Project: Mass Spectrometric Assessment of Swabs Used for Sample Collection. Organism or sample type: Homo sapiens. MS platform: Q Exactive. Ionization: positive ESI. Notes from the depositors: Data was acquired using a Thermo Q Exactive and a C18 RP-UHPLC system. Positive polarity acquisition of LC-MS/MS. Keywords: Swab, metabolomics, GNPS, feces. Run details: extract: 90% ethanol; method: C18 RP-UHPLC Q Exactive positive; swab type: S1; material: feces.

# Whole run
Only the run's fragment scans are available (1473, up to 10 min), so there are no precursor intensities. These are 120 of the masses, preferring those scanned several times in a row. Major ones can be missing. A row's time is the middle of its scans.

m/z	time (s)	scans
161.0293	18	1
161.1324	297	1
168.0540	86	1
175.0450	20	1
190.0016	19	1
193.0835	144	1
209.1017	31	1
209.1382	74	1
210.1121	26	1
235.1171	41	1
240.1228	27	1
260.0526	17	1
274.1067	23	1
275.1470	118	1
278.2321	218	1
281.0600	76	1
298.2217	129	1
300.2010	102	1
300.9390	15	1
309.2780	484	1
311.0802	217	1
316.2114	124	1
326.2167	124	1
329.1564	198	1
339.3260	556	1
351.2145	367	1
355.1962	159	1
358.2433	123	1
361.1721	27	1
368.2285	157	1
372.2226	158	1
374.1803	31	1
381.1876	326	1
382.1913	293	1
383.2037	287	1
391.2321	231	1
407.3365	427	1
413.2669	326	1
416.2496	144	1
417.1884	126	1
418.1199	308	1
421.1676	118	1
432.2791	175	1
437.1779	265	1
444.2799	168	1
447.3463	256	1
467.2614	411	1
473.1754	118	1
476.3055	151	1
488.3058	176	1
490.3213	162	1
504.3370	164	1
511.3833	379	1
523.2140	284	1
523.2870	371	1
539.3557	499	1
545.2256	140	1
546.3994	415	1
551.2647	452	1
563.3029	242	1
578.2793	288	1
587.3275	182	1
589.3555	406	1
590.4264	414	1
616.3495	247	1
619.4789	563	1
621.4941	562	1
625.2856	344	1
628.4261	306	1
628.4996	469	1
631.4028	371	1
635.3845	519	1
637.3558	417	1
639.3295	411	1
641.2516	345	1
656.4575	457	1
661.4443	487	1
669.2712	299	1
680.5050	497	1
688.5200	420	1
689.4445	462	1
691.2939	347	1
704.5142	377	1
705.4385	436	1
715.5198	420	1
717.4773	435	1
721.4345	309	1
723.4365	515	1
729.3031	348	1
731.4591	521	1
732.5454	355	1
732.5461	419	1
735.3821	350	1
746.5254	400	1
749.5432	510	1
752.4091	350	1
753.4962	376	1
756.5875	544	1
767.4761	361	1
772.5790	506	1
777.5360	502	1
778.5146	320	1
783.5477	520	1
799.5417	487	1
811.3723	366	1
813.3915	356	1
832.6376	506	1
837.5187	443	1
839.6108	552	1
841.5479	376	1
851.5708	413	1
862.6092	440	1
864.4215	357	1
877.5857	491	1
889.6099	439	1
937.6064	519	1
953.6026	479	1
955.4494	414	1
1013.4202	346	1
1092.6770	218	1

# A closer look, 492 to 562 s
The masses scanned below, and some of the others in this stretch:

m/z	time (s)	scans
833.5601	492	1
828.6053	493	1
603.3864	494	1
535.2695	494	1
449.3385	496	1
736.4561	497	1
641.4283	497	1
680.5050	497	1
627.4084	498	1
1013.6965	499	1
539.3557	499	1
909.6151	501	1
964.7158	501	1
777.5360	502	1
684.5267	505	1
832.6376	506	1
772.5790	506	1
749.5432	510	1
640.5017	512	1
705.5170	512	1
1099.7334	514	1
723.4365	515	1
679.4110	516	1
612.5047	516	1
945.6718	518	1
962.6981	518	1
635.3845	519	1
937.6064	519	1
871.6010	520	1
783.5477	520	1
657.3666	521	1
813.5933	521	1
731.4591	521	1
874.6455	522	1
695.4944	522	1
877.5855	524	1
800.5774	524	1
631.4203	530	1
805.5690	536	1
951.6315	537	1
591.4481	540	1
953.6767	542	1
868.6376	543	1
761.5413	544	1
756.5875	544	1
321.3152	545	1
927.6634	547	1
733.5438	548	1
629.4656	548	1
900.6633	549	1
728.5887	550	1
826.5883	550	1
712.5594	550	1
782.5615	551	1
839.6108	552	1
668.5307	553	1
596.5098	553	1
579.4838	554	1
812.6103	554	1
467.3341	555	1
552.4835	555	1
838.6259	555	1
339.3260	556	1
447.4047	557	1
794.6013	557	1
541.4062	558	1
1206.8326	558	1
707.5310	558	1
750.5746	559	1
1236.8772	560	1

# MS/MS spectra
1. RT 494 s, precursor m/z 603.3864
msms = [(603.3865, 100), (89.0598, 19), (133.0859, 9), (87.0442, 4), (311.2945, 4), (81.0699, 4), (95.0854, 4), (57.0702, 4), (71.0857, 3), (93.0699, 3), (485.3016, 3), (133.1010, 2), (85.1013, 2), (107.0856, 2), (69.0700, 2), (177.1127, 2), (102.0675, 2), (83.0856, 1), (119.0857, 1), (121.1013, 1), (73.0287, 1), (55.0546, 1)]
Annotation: Tentative composition C33H56NaO8+. The call may need more than this one scan.
Peak formulas, by exact mass: 55.0546: C4H7+ | 57.0702: C4H9+ | 69.0700: C5H9+ | 71.0857: C5H11+ | 73.0287: C3H5O2+ | 81.0699: C6H9+ | 83.0856: C6H11+ | 85.1013: C6H13+ | 87.0442: C4H7O2+ | 93.0699: C7H9+ | 95.0854: C7H11+ | 107.0856: C8H11+ | 119.0857: C9H11+ | 121.1013: C9H13+ | 311.2945: C20H39O2+ | 603.3865: C33H56NaO8+ (precursor)

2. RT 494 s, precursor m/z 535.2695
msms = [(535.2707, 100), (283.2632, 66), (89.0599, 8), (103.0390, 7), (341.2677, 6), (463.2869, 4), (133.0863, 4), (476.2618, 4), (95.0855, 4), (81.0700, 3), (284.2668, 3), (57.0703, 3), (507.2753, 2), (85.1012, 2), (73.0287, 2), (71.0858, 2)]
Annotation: Low-mass fragments fit 103.0390 C4H7O3+, 95.0855 C7H11+, 89.0599 C4H9O2+. Tentative formulas, best first: C32H39O7+, score 0.45; C27H44NaO7S+, score 0.09.

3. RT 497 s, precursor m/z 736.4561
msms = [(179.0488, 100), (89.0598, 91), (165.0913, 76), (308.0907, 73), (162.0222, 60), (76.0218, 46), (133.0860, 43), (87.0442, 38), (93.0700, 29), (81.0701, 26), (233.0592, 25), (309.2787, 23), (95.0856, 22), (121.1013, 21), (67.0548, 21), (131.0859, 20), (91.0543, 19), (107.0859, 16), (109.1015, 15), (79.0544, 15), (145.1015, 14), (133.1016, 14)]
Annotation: Likely formula C39H65N3O8S ([M+H]+, ion C39H66N3O8S+). A better scan would help confirm this.
Peak formulas, by exact mass: 67.0548: C5H7+ | 76.0218: C2H6NS+ | 79.0544: C6H7+ | 81.0701: C6H9+ | 87.0442: C4H7O2+ | 91.0543: C7H7+ | 93.0700: C7H9+ | 95.0856: C7H11+ | 107.0859: C8H11+ | 109.1015: C8H13+ | 121.1013: C9H13+ | 131.0859: C10H11+ | 145.1015: C11H13+ | 162.0222: C5H8NO3S+ | 165.0913: C10H13O2+ | 309.2787: C20H37O2+

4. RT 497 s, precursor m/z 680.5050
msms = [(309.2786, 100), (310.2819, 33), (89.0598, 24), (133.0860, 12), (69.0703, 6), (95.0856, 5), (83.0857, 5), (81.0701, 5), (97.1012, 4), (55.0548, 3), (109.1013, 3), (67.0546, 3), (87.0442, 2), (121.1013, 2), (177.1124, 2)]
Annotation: Tentative composition C36H71O11+. The selected precursor is its M+1 isotope peak.

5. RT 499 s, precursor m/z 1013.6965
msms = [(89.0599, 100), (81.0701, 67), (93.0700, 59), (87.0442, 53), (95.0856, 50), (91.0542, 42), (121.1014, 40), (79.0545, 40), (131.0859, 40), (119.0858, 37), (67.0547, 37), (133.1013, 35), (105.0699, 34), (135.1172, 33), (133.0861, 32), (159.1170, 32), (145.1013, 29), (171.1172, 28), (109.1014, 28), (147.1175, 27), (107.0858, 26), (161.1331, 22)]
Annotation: Likely formula C50H102O18 ([M+Na]+, ion C50H102NaO18+). This ion alone may not settle the call.
Peak formulas, by exact mass: 67.0547: C5H7+ | 79.0545: C6H7+ | 81.0701: C6H9+ | 87.0442: C4H7O2+ | 89.0599: C4H9O2+ | 91.0542: C7H7+ | 93.0700: C7H9+ | 95.0856: C7H11+ | 105.0699: C8H9+ | 107.0858: C8H11+ | 109.1014: C8H13+ | 119.0858: C9H11+ | 121.1014: C9H13+ | 131.0859: C10H11+ | 135.1172: C10H15+ | 145.1013: C11H13+ | 147.1175: C11H15+ | 159.1170: C12H15+ | 161.1331: C12H17+ | 171.1172: C13H15+

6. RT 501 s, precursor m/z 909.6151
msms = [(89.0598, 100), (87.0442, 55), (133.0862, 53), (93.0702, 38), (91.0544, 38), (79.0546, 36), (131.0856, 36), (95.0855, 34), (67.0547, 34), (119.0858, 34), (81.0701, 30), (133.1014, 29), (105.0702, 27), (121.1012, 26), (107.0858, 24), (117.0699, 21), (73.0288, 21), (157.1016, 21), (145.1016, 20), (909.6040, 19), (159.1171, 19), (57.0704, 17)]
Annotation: Low-mass fragments fit 159.1171 C12H15+, 157.1016 C12H13+, 145.1016 C11H13+, 131.0856 C10H11+, 121.1012 C9H13+, 119.0858 C9H11+, 117.0699 C9H9+, 107.0858 C8H11+, 105.0702 C8H9+, 95.0855 C7H11+, 93.0702 C7H9+, 91.0544 C7H7+, 89.0598 C4H9O2+, 87.0442 C4H7O2+, 81.0701 C6H9+, 79.0546 C6H7+, 73.0288 C3H5O2+, 67.0547 C5H7+, 57.0704 C4H9+.

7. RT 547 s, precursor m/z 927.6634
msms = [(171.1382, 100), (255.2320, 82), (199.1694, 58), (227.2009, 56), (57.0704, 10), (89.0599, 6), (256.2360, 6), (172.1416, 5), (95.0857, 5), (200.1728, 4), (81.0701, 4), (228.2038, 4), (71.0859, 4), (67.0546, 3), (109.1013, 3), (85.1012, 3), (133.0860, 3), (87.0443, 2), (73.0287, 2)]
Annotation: Tentative composition C48H95O16+. This ion alone may not settle the call.
Peak formulas, by exact mass: 57.0704: C4H9+ | 89.0599: C4H9O2+ | 95.0857: C7H11+ | 171.1382: C10H19O2+ | 199.1694: C12H23O2+ | 227.2009: C14H27O2+ | 255.2320: C16H31O2+

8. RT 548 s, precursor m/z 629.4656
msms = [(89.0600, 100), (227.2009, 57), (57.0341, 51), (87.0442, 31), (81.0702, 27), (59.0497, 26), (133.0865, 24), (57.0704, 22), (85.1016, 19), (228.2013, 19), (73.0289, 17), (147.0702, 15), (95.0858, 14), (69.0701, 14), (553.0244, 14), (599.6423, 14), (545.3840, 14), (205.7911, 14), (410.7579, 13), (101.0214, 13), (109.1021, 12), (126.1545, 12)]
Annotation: Low-mass fragments fit 95.0858 C7H11+, 89.0600 C4H9O2+, 87.0442 C4H7O2+, 85.1016 C6H13+, 81.0702 C6H9+, 73.0289 C3H5O2+, 69.0701 C5H9+, 59.0497 C3H7O+, 57.0704 C4H9+, 57.0341 C3H5O+.

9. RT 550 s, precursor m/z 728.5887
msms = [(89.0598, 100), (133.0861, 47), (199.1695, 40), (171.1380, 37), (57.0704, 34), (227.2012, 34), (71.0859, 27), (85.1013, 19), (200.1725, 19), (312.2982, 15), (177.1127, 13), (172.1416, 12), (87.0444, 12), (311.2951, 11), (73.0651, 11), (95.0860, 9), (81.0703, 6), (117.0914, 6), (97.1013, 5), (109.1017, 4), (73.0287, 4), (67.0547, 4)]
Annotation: Likely formula C38H78O11 ([M+NH4]+, ion C38H82NO11+). Class: Organooxygen compounds.
Possible structures for C38H78O11 [M+NH4]+ (probability): CCCCCCCCCCCCCCCCCCOCCOCCOCCOCCOCCOCCOCCOCCOCCOCCO, p=0.52 | other, p=0.48
Peak formulas, by exact mass: 57.0704: C4H9+ | 67.0547: C5H7+ | 71.0859: C5H11+ | 73.0287: C3H5O2+ | 73.0651: C4H9O+ | 81.0703: C6H9+ | 85.1013: C6H13+ | 87.0444: C4H7O2+ | 95.0860: C7H11+ | 97.1013: C7H13+ | 109.1017: C8H13+ | 117.0914: C6H13O2+ | 171.1380: C10H19O2+ | 199.1695: C12H23O2+ | 227.2012: C14H27O2+ | 311.2951: C20H39O2+

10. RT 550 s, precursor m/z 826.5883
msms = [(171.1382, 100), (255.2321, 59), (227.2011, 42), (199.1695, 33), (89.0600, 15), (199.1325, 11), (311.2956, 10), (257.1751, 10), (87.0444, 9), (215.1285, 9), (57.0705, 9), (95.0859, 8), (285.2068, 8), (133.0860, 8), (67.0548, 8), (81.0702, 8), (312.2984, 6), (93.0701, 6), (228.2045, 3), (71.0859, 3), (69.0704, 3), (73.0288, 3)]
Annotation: Low-mass fragments fit 171.1382 C10H19O2+, 95.0859 C7H11+, 93.0701 C7H9+, 89.0600 C4H9O2+, 87.0444 C4H7O2+, 81.0702 C6H9+, 67.0548 C5H7+, 57.0705 C4H9+.

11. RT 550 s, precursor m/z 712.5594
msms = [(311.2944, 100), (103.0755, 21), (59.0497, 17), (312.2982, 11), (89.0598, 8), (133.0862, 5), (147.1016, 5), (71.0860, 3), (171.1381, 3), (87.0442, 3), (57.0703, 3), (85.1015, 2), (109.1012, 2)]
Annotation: [M+NH4]+ of C37H74O11; a weak lead is CCCCCCCCCCCCCCCCCC(=O)OCCOCCOCCOCCOCCOCCOCCOCCOCCOC or something close to it. Class: Fatty Acyls.
Peak formulas, by exact mass: 59.0497: C3H7O+ | 103.0755: C5H11O2+ | 147.1016: C7H15O3+ | 311.2944: C20H39O2+

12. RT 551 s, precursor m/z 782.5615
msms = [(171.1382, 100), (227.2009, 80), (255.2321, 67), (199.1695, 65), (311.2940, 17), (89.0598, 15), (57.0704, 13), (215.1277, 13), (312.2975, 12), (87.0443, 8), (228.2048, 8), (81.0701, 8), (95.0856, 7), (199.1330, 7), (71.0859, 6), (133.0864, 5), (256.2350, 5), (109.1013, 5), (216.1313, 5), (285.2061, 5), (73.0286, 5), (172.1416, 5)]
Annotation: Low-mass fragments fit 171.1382 C10H19O2+, 109.1013 C8H13+, 95.0856 C7H11+, 89.0598 C4H9O2+, 87.0443 C4H7O2+, 81.0701 C6H9+, 71.0859 C5H11+, 57.0704 C4H9+.

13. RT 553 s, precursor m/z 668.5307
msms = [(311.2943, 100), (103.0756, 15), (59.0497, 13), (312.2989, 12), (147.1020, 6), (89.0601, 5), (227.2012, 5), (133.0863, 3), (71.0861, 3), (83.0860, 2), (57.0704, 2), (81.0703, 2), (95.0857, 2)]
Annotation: Likely CCCCCCCCCCCCCCCCCC(=O)OCCOCCOCCOCCOCCOCCOCCOCCOC or a close isomer (C35H70O10, [M+NH4]+).
Peak formulas, by exact mass: 59.0497: C3H7O+ | 103.0756: C5H11O2+ | 147.1020: C7H15O3+ | 227.2012: C14H27O2+ | 311.2943: C20H39O2+

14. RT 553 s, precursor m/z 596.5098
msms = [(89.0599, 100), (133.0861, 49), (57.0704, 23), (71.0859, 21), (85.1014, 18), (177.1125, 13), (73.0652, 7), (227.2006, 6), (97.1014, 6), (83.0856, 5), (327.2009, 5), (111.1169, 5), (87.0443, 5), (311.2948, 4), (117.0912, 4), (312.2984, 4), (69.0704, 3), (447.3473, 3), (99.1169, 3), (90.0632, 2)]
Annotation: [M+NH4]+ of C32H66O8; a weak lead is CCCCCCCCCCCCCCCCCCOCCOCCOCCOCCOCCOCCOCCO or something close to it. Class: Organooxygen compounds.
Peak formulas, by exact mass: 57.0704: C4H9+ | 71.0859: C5H11+ | 73.0652: C4H9O+ | 83.0856: C6H11+ | 85.1014: C6H13+ | 87.0443: C4H7O2+ | 97.1014: C7H13+ | 111.1169: C8H15+ | 227.2006: C14H27O2+ | 311.2948: C20H39O2+ | 327.2009: C14H31O8+

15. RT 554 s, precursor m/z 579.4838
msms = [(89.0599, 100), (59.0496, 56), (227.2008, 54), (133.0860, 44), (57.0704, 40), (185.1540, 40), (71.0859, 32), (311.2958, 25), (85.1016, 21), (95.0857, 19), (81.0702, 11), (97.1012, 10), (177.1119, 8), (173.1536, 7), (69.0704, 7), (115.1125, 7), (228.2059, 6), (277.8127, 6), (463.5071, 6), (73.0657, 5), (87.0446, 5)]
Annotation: Elutes with scan 14, and together they fit one molecule, C32H66O8, as [M+NH4]+ there and [M+H]+ here. That would make the ion C32H67O8+.
Possible structures for C32H66O8 [M+H]+ (probability): CCCCCCCCCCCCCCCCCCOCCOCCOCCOCCOCCOCCOCCO, p=0.46 | other, p=0.54
Peak formulas, by exact mass: 57.0704: C4H9+ | 59.0496: C3H7O+ | 69.0704: C5H9+ | 71.0859: C5H11+ | 73.0657: C4H9O+ | 81.0702: C6H9+ | 85.1016: C6H13+ | 87.0446: C4H7O2+ | 95.0857: C7H11+ | 97.1012: C7H13+ | 115.1125: C7H15O+ | 173.1536: C10H21O2+ | 185.1540: C11H21O2+ | 227.2008: C14H27O2+ | 311.2958: C20H39O2+

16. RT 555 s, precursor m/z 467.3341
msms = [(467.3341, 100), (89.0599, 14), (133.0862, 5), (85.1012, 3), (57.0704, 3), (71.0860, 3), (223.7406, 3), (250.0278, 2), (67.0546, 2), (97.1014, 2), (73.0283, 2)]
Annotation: Low-mass fragments fit 97.1014 C7H13+, 89.0599 C4H9O2+, 85.1012 C6H13+, 73.0283 C3H5O2+, 71.0860 C5H11+, 67.0546 C5H7+, 57.0704 C4H9+. Tentative formulas, best first: C27H47O6+, score 0.19.

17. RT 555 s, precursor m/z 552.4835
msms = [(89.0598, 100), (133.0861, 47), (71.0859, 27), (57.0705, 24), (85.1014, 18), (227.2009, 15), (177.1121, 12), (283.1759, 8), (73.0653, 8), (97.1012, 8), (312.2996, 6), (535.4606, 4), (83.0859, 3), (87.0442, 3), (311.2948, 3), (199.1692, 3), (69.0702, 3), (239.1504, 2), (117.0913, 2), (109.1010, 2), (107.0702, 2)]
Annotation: [M+NH4]+ of C30H62O7; a weak lead is CCCCCCCCCCCCCCCCCCOCCOCCOCCOCCOCCOCCO or something close to it. Class: Organooxygen compounds.
Peak formulas, by exact mass: 57.0705: C4H9+ | 71.0859: C5H11+ | 73.0653: C4H9O+ | 85.1014: C6H13+ | 97.1012: C7H13+ | 227.2009: C14H27O2+ | 283.1759: C12H27O7+

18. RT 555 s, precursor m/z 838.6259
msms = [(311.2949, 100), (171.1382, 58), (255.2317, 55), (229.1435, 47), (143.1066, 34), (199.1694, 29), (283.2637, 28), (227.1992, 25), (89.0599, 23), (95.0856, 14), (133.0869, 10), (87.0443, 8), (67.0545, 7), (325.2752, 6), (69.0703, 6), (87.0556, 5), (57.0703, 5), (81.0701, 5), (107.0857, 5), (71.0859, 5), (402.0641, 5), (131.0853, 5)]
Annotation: Low-mass fragments fit 171.1382 C10H19O2+, 143.1066 C8H15O2+, 95.0856 C7H11+, 89.0599 C4H9O2+, 87.0556 C3H7N2O+, 87.0443 C4H7O2+, 81.0701 C6H9+, 69.0703 C5H9+, 67.0545 C5H7+, 57.0703 C4H9+.

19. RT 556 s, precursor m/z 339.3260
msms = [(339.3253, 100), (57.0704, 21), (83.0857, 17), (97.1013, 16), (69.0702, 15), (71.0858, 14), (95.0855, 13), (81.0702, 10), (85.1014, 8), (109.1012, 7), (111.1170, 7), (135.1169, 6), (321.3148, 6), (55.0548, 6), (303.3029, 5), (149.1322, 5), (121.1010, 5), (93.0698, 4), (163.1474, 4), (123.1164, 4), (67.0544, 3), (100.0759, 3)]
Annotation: Likely formula C22H44O3 ([M+H-H2O]+, ion C22H43O2+). Class: Fatty Acyls.
Peak formulas, by exact mass: 55.0548: C4H7+ | 57.0704: C4H9+ | 67.0544: C5H7+ | 69.0702: C5H9+ | 71.0858: C5H11+ | 81.0702: C6H9+ | 83.0857: C6H11+ | 85.1014: C6H13+ | 93.0698: C7H9+ | 95.0855: C7H11+ | 97.1013: C7H13+ | 109.1012: C8H13+ | 111.1170: C8H15+ | 121.1010: C9H13+ | 123.1164: C9H15+ | 135.1169: C10H15+ | 149.1322: C11H17+ | 163.1474: C12H19+ | 321.3148: C22H41O+ (loss of H2O) | 339.3253: C22H43O2+ (precursor)

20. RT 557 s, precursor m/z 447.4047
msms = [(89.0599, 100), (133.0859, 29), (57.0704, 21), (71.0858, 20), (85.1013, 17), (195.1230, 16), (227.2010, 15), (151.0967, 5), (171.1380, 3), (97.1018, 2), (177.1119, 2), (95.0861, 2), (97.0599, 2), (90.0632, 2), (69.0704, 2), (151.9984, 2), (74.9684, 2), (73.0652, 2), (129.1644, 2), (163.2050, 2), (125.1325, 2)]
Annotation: [M+H]+ of C26H54O5; a weak lead is 2-[2-[2-(2-octadecoxyethoxy)ethoxy]ethoxy]ethanol, CCCCCCCCCCCCCCCCCCOCCOCCOCCOCCO or something close to it. Class: Organooxygen compounds.
Peak formulas, by exact mass: 57.0704: C4H9+ | 71.0858: C5H11+ | 85.1013: C6H13+ | 151.0967: C6H15O4+ | 195.1230: C8H19O5+ | 227.2010: C14H27O2+

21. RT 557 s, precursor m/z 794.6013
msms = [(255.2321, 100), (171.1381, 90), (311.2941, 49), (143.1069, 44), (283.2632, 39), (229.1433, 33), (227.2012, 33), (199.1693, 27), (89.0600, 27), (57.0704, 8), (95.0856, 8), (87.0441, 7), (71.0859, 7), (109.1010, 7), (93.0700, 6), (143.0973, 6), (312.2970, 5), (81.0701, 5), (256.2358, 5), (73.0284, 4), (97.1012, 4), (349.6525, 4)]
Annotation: Low-mass fragments fit 171.1381 C10H19O2+, 143.1069 C8H15O2+, 109.1010 C8H13+, 95.0856 C7H11+, 93.0700 C7H9+, 89.0600 C4H9O2+, 87.0441 C4H7O2+, 71.0859 C5H11+, 57.0704 C4H9+.

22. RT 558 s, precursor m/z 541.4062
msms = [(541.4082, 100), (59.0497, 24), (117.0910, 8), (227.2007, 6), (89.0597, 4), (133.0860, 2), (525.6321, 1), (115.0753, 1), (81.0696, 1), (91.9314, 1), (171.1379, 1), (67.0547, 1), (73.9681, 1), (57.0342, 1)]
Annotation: Low-mass fragments fit 117.0910 C6H13O2+, 115.0753 C6H11O2+, 89.0597 C4H9O2+, 81.0696 C6H9+, 59.0497 C3H7O+. Tentative formulas, best first: C29H58NaO7+, score 0.25.

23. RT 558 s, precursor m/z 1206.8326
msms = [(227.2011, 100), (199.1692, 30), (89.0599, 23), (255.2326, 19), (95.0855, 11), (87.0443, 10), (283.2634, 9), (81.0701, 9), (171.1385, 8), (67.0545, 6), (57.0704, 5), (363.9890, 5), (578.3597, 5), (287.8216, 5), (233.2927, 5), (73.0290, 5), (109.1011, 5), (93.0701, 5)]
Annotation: Low-mass fragments fit 171.1385 C10H19O2+, 95.0855 C7H11+, 89.0599 C4H9O2+, 87.0443 C4H7O2+, 81.0701 C6H9+, 67.0545 C5H7+, 57.0704 C4H9+.

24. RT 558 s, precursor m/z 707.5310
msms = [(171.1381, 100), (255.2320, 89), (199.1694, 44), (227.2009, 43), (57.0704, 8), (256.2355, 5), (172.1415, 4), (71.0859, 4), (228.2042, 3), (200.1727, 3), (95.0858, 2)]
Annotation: Tentative composition C38H75O11+.
Possible structures for C38H74O11 [M+H]+ (probability): CCCCCCCCCCCCCC(=O)OCCOCCOCCOCCOCCOCCOCCOCCOC(=O)CCCCCCC (in silico), p=0.14 | other, p=0.86
Peak formulas, by exact mass: 57.0704: C4H9+ | 171.1381: C10H19O2+ | 199.1694: C12H23O2+ | 227.2009: C14H27O2+ | 255.2320: C16H31O2+

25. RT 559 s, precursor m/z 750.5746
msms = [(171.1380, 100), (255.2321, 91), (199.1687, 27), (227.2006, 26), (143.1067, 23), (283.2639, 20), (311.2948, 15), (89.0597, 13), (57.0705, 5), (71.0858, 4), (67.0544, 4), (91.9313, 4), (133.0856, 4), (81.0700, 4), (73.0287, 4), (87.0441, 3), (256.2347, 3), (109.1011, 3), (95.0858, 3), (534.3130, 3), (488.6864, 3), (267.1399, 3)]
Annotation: Low-mass fragments fit 171.1380 C10H19O2+, 143.1067 C8H15O2+, 89.0597 C4H9O2+, 57.0705 C4H9+.

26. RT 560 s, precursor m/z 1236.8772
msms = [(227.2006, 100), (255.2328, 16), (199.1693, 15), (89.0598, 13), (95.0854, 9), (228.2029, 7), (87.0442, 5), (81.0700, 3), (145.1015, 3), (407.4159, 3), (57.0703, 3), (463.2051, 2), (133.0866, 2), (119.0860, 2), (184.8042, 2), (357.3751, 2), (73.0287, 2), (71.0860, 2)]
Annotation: Low-mass fragments fit 95.0854 C7H11+, 89.0598 C4H9O2+.

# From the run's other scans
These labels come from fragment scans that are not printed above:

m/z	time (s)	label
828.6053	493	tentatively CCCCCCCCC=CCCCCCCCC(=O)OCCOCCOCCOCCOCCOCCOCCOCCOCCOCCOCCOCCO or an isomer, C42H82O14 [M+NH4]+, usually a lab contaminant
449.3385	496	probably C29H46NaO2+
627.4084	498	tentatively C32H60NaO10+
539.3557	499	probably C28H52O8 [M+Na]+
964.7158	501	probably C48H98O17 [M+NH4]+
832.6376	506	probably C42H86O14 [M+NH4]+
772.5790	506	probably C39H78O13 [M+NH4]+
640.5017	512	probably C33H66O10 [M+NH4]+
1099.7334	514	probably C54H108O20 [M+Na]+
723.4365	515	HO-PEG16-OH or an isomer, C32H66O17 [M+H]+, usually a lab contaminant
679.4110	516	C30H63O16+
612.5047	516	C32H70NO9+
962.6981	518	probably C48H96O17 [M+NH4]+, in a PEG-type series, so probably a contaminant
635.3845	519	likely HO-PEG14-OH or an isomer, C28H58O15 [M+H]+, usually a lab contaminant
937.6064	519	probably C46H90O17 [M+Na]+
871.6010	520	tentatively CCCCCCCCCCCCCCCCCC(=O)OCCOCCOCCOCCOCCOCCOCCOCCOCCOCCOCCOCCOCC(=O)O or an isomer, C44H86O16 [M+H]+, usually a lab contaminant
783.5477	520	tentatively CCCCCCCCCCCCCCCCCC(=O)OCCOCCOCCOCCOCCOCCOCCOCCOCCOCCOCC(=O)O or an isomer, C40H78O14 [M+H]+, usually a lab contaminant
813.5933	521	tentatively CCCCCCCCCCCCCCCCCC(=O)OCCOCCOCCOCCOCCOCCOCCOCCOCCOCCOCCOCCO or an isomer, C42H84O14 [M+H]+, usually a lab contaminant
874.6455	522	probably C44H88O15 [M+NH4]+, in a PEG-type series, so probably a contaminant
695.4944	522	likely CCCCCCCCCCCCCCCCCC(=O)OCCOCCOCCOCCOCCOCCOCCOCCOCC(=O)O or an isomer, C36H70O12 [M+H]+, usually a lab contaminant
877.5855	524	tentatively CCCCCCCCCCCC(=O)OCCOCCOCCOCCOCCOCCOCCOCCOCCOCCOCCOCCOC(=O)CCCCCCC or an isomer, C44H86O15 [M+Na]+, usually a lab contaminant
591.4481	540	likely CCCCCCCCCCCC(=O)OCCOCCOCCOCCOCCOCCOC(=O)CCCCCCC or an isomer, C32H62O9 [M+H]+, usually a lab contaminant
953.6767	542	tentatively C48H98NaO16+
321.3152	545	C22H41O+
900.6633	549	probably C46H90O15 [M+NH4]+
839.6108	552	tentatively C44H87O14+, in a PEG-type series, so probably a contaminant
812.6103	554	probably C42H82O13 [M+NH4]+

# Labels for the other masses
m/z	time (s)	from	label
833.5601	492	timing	probably [M+Na]+ of the molecule that gives 828.6053 (C42H82O14), usually a lab contaminant
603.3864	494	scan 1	tentatively C33H56NaO8+
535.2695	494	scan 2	unknown
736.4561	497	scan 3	probably C39H65N3O8S [M+H]+
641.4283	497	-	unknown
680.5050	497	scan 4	perhaps an isotope peak of C36H71O11+
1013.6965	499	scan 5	probably C50H102O18 [M+Na]+
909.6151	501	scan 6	unknown
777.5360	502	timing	probably [M+Na]+ of the molecule that gives 772.5790 (C39H78O13)
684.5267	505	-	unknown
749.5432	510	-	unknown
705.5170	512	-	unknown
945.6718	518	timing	probably [M+H]+ of the molecule that gives 962.6981 (C48H96O17), in a PEG-type series, so probably a contaminant
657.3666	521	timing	probably [M+Na]+ of the molecule that gives 635.3845 (likely HO-PEG14-OH or an isomer), usually a lab contaminant
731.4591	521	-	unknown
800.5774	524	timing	probably [M+NH4]+ of the molecule that gives 783.5477 (C40H78O14), usually a lab contaminant
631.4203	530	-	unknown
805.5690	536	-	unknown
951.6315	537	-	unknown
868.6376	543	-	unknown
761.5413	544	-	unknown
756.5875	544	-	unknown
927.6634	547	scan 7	tentatively C48H95O16+, in a PEG-type series, so probably a contaminant
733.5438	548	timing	probably [M+Na]+ of the molecule that gives 728.5887 (C38H78O11)
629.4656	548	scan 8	unknown
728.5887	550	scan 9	probably C38H78O11 [M+NH4]+
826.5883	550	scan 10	unknown
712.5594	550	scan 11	tentatively CCCCCCCCCCCCCCCCCC(=O)OCCOCCOCCOCCOCCOCCOCCOCCOCCOC or an isomer, C37H74O11 [M+NH4]+, usually a lab contaminant
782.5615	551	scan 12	unknown
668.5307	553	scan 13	likely CCCCCCCCCCCCCCCCCC(=O)OCCOCCOCCOCCOCCOCCOCCOCCOC or an isomer, C35H70O10 [M+NH4]+, usually a lab contaminant
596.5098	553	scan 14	tentatively CCCCCCCCCCCCCCCCCCOCCOCCOCCOCCOCCOCCOCCO or an isomer, C32H66O8 [M+NH4]+, usually a lab contaminant
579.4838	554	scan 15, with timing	probably [M+H]+ of the molecule that gives 596.5098 (tentatively CCCCCCCCCCCCCCCCCCOCCOCCOCCOCCOCCOCCOCCO or an isomer), usually a lab contaminant
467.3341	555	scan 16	unknown
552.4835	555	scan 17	tentatively CCCCCCCCCCCCCCCCCCOCCOCCOCCOCCOCCOCCO or an isomer, C30H62O7 [M+NH4]+, usually a lab contaminant
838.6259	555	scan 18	unknown
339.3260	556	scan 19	probably C22H44O3 [M+H-H2O]+
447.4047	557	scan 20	tentatively 2-[2-[2-(2-octadecoxyethoxy)ethoxy]ethoxy]ethanol or an isomer, C26H54O5 [M+H]+, usually a lab contaminant
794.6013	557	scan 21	unknown
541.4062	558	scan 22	unknown
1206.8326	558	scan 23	unknown
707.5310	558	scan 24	tentatively C38H75O11+, in a PEG-type series, so probably a contaminant
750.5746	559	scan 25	unknown
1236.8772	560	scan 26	unknown

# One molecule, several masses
- At 493 s, 2 masses probably come from one molecule, tentatively CCCCCCCCC=CCCCCCCCC(=O)OCCOCCOCCOCCOCCOCCOCCOCCOCCOCCOCCOCCO or an isomer (C42H82O14), usually a lab contaminant: 828.6053 [M+NH4]+ and 833.5601 [M+Na]+.
- At 506 s, 2 masses probably come from one molecule, C39H78O13: 772.5790 [M+NH4]+ and 777.5360 [M+Na]+.
- At 518 s, 2 masses probably come from one molecule, C48H96O17, in a PEG-type series, so probably a contaminant: 962.6981 [M+NH4]+ and 945.6718 [M+H]+.
- At 519 s, 2 masses probably come from one molecule, likely HO-PEG14-OH or an isomer (C28H58O15), usually a lab contaminant: 635.3845 [M+H]+ and 657.3666 [M+Na]+.
- At 520 s, 2 masses probably come from one molecule, tentatively CCCCCCCCCCCCCCCCCC(=O)OCCOCCOCCOCCOCCOCCOCCOCCOCCOCCOCC(=O)O or an isomer (C40H78O14), usually a lab contaminant: 783.5477 [M+H]+ and 800.5774 [M+NH4]+.
- At 550 s, 2 masses probably come from one molecule, C38H78O11: 728.5887 [M+NH4]+ and 733.5438 [M+Na]+.
- At 553 s, 2 masses probably come from one molecule, tentatively CCCCCCCCCCCCCCCCCCOCCOCCOCCOCCOCCOCCOCCO or an isomer (C32H66O8), usually a lab contaminant: 596.5098 [M+NH4]+ and 579.4838 [M+H]+.